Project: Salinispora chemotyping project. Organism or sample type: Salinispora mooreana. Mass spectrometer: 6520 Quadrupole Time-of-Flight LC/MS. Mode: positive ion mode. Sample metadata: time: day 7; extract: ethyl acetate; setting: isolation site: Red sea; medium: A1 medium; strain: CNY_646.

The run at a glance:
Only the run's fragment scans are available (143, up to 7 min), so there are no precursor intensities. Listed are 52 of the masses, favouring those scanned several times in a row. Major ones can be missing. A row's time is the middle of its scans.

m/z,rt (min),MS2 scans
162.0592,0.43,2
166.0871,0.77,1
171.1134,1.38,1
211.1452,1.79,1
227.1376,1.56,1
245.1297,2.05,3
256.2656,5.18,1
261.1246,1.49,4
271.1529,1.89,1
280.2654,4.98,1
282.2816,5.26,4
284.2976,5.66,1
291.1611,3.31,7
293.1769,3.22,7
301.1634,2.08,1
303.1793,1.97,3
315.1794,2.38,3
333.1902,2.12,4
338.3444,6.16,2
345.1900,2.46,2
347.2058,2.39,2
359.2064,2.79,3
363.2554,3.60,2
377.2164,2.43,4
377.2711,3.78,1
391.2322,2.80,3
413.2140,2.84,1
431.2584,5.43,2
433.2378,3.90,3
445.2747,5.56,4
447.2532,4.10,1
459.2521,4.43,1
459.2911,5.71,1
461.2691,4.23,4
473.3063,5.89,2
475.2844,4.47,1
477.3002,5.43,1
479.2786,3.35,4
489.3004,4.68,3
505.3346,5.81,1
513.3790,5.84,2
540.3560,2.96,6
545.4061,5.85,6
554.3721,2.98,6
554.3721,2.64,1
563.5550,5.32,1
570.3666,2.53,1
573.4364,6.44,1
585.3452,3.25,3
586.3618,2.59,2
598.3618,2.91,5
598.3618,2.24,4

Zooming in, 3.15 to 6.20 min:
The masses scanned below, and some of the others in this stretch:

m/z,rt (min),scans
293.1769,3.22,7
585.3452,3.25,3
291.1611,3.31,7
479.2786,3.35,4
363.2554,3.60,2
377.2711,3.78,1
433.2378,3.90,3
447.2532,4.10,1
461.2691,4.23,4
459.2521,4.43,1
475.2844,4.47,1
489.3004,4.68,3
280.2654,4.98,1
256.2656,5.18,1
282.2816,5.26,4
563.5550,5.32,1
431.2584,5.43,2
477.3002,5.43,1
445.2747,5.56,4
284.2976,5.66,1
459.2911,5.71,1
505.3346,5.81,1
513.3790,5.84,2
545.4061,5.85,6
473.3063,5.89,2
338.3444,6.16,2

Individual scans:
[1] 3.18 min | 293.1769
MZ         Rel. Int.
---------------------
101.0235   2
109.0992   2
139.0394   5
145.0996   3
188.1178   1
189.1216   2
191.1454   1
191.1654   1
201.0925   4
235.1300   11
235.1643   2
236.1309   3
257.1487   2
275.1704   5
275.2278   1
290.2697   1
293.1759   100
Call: Small ions: 139.0394 C7H7O3+, 101.0235 C4H5O3+. Formula: undetermined. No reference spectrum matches.

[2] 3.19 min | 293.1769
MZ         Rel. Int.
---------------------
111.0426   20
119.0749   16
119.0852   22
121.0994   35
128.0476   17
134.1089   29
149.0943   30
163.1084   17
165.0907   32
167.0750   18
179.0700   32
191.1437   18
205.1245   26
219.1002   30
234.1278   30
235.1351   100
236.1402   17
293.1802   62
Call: Small ions: 119.0852 C9H11+. Formula: undetermined. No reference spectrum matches.

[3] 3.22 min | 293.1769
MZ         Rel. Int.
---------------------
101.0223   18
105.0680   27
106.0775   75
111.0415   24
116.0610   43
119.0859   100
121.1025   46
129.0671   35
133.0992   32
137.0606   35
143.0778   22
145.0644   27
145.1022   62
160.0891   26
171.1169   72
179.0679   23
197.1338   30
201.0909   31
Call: Small ions: 171.1169 C13H15+, 137.0606 C8H9O2+, 119.0859 C9H11+. Candidate ion formulas, none certain: C17H25O4+, score 0.27. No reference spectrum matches.

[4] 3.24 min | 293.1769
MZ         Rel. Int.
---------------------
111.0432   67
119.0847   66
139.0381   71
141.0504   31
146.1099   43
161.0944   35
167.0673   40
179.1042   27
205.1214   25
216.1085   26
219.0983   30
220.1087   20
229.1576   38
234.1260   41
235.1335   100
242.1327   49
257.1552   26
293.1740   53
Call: Tentative composition C17H25O4+.
Fragment ions: 111.0432 = C6H7O2+; 119.0847 = C9H11+; 139.0381 = C7H7O3+; 146.1099 = C11H14+•; 205.1214 = C13H17O2+; 220.1087 = C13H16O3+•; 229.1576 = C16H21O+; 234.1260 = C14H18O3+•; 235.1335 = C14H19O3+; 293.1740 = C17H25O4+ (precursor)

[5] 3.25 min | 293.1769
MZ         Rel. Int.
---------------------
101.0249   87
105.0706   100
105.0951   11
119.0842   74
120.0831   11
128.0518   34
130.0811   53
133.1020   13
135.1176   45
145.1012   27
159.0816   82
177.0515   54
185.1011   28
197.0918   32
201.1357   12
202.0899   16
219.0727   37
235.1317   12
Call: Small ions: 145.1012 C11H13+, 135.1176 C10H15+, 133.1020 C10H13+, 105.0706 C8H9+. Formula: undetermined. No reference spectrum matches.

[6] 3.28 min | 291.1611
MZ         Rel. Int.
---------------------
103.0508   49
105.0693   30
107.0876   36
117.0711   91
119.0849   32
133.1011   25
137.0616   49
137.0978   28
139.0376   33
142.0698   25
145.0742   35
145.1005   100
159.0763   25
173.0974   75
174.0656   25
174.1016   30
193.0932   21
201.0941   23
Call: Tentative composition C17H23O4+. Much of the strong signal is not assigned to this ion.

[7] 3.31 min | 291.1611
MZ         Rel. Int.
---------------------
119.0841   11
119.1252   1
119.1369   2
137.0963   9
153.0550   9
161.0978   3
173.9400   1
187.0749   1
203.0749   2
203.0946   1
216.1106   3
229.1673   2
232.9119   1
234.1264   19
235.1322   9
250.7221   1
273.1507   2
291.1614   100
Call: Losses from the precursor: H2O to 273.1507. Candidate ion formulas, none certain: C17H23O4+, score 0.92. If right, neutral C17H22O4, [M+H]+. If C17H23O4+: assigned product ions: 187.0749 C12H11O2+, 153.0550 C8H9O3+, 137.0963 C9H13O+, 119.0841 C9H11+. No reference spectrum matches.

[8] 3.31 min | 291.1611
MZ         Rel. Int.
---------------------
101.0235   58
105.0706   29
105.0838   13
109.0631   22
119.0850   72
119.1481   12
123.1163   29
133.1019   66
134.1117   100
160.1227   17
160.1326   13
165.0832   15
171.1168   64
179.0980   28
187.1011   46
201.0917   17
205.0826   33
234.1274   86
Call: Tentative composition C17H23O4+. Much of the strong signal is not assigned to this ion.

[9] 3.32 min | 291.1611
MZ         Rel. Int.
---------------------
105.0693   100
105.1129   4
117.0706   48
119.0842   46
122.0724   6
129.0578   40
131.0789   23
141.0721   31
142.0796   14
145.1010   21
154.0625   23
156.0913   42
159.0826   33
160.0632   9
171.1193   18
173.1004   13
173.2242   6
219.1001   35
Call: Likely formula C17H22O4 ([M+H]+, ion C17H23O4+).
Fragment ions: 105.0693 = C8H9+; 117.0706 = C9H9+; 119.0842 = C9H11+; 145.1010 = C11H13+; 154.0625 = C8H10O3+•; 219.1001 = C13H15O3+

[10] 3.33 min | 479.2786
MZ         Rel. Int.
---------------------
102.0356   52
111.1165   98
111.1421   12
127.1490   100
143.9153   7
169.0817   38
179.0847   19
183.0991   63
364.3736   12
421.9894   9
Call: Small ions: 127.1490 C9H19+, 111.1165 C8H15+. Formula: undetermined. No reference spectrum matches.

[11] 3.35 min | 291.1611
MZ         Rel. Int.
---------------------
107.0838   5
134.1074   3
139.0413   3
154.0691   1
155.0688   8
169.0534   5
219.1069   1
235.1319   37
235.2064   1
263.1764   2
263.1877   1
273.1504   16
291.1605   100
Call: Tentative composition C17H23O4+. A better scan would help confirm this.
Fragment ions: 155.0688 = C8H11O3+; 235.1319 = C14H19O3+; 291.1605 = C17H23O4+ (precursor)

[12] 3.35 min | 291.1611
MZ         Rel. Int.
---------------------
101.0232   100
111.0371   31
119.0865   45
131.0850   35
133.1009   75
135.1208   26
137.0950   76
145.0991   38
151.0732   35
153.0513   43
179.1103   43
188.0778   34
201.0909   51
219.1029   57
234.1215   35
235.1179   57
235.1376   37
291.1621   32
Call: Tentative composition C17H23O4+. Much of the strong signal is not assigned to this ion.

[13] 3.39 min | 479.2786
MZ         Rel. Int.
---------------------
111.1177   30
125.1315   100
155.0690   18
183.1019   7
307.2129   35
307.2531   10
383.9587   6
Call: Small ions: 125.1315 C9H17+, 111.1177 C8H15+. Candidate ion formulas, none certain: C23H44O8P+, score 0.46. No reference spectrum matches.

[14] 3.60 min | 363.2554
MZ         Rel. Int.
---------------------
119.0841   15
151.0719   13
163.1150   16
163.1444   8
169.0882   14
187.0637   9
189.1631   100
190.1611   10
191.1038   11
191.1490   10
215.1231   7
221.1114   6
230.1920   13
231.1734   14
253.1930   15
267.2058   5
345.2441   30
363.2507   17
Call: Tentative composition C22H35O4+.
Fragment ions: 119.0841 = C9H11+; 189.1631 = C14H21+; 231.1734 = C16H23O+; 253.1930 = C19H25+; 345.2441 = C22H33O3+; 363.2507 = C22H35O4+ (precursor)

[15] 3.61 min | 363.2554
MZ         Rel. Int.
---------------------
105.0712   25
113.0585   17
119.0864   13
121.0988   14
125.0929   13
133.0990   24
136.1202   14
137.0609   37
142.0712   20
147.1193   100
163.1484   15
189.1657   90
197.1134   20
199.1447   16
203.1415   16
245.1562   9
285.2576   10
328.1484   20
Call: The ion is C22H35O4+. A better scan would help confirm this. Much of the strong signal is not assigned to this ion.

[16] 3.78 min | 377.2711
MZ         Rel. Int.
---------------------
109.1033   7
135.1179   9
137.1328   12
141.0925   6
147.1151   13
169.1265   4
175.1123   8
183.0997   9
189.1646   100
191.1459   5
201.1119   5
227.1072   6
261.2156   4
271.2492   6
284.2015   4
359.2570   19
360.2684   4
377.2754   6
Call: Tentative composition C23H37O4+.
Fragment ions: 137.1328 = C10H17+; 175.1123 = C12H15O+; 189.1646 = C14H21+; 201.1119 = C10H17O4+; 359.2570 = C23H35O3+

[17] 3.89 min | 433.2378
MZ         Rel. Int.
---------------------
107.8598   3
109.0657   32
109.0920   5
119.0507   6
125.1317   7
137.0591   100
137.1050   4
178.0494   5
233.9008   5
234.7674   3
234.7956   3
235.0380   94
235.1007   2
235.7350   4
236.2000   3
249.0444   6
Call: Small ions: 125.1317 C9H17+, 109.0657 C7H9O+. Formula: undetermined. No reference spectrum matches.

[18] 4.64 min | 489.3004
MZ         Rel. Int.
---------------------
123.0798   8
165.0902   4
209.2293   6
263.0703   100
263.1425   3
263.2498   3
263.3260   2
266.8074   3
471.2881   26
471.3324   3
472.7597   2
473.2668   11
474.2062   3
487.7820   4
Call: Losses from the precursor: H2O to 471.2881. Candidate ion formulas, none certain: C32H41O4+, score 0.84. If C32H41O4+: fragment formulas: 473.2668 C31H37O4+, 471.2881 C32H39O3+, 263.0703 C17H11O3+, 123.0798 C8H11O+. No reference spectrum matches.

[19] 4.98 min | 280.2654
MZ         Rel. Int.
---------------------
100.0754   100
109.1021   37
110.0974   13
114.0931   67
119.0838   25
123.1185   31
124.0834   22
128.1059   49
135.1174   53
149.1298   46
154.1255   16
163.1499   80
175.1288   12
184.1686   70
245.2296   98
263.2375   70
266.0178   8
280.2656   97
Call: Losses from the precursor: NH3 to 263.2375. Small ions: 135.1174 C10H15+, 110.0974 C7H12N+, 109.1021 C8H13+. Formula: undetermined. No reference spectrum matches.

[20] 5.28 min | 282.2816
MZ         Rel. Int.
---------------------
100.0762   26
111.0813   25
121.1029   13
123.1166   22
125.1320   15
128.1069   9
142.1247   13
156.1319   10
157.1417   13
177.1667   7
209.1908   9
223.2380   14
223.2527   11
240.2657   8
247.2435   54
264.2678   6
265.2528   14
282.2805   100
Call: Likely formula C18H35NO ([M+H]+, ion C18H36NO+).

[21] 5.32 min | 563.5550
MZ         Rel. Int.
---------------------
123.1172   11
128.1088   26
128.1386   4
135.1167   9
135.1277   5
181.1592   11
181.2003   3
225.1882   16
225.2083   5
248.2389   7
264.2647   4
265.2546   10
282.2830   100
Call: Comes out with scan 20, and together they fit one molecule, C18H35NO, as [M+H]+ there and [2M+H]+ here. So this ion is probably C36H71N2O2+.

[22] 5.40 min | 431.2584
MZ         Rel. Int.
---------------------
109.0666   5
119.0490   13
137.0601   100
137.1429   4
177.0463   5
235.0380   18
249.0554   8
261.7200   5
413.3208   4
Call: Tentative composition C22H40O6P+. A better scan would help confirm this.
Chance of each structure for C22H39O6P [M+H]+: Salinipostin H, CCCCCCCCCCCCCOP1(=O)OCC2COC(=O)C2=C(CCC)O1 (30%); something else (70%)
Fragment ions: 119.0490 = C8H7O+; 137.0601 = C8H9O2+

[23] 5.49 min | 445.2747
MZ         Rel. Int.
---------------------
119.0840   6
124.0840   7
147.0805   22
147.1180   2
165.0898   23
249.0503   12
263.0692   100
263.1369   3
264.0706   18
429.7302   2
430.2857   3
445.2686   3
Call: Likely formula C23H41O6P ([M+H]+, ion C23H42O6P+). A better scan would help confirm this.
Chance of each structure for C23H41O6P [M+H]+: Salinipostin E, CCCCCCCCCCCCCOP1(=O)OCC2COC(=O)C2=C(CC(C)C)O1 (25%); Salinipostin C, CCCCCCCCCCCCCOP1(=O)OCC2COC(=O)C2=C(CCCC)O1 (19%); something else (56%)
Fragment ions: 147.0805 = C10H11O+; 165.0898 = C10H13O2+; 249.0503 = C9H14O6P+; 263.0692 = C10H16O6P+; 445.2686 = C23H42O6P+ (precursor)

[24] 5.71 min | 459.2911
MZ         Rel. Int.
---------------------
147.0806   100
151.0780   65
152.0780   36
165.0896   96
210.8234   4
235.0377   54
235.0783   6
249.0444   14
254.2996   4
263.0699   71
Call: Tentative composition C24H44O6P+. A better scan would help confirm this.

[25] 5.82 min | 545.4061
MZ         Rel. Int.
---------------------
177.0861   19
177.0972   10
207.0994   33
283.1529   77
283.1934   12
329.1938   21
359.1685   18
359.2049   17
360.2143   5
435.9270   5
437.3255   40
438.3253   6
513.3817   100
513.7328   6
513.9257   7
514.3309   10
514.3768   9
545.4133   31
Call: Likely formula C26H52N6O6 ([M+H]+, ion C26H53N6O6+). A better scan would help confirm this.
Chance of each structure for C26H52N6O6 [M+H]+: CCCCCCCCCCCCOCN(COC)c1nc(N(COC)COC)nc(N(COC)COC)n1 (in silico) (16%); something else (84%)
Fragment ions: 177.0861 = C6H13N2O4+; 177.0972 = C5H13N4O3+; 207.0994 = C8H11N6O+; 359.2049 = C14H27N6O5+; 360.2143 = C16H30N3O6+; 437.3255 = C24H43N3O4+•; 438.3253 = C19H44N5O6+

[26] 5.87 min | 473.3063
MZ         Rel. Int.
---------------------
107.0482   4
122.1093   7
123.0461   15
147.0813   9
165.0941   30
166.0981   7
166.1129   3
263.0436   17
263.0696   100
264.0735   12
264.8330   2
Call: Tentative composition C25H46O6P+.

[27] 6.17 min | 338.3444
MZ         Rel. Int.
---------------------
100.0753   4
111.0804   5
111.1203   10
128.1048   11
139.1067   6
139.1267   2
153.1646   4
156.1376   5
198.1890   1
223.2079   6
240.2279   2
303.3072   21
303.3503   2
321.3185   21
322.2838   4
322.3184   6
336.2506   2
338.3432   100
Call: Tentative composition C22H44NO+.

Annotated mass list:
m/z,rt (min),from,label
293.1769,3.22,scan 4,tentatively C17H25O4+
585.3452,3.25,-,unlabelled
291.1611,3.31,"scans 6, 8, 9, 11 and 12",probably C17H22O4 [M+H]+
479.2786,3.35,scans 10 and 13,unlabelled
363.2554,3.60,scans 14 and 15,tentatively C22H35O4+
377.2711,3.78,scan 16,tentatively C23H37O4+
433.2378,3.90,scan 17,unlabelled
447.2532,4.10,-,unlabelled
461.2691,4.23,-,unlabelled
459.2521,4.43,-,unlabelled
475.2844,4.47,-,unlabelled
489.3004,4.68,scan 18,unlabelled
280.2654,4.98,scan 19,unlabelled
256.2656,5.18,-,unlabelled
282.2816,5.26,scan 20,probably C18H35NO [M+H]+
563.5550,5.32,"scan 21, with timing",probably [2M+H]+ of the molecule that gives 282.2816 (C18H35NO)
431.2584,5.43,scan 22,tentatively C22H40O6P+
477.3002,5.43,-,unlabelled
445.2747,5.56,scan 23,probably C23H41O6P [M+H]+
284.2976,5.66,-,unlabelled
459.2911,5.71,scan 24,tentatively C24H44O6P+
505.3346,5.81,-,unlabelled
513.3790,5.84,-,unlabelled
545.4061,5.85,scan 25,probably C26H52N6O6 [M+H]+
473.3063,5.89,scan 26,tentatively C25H46O6P+
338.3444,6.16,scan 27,tentatively C22H44NO+

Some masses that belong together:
- At 5.26 min, 2 masses probably come from one molecule, C18H35NO: 282.2816 [M+H]+ and 563.5550 [2M+H]+.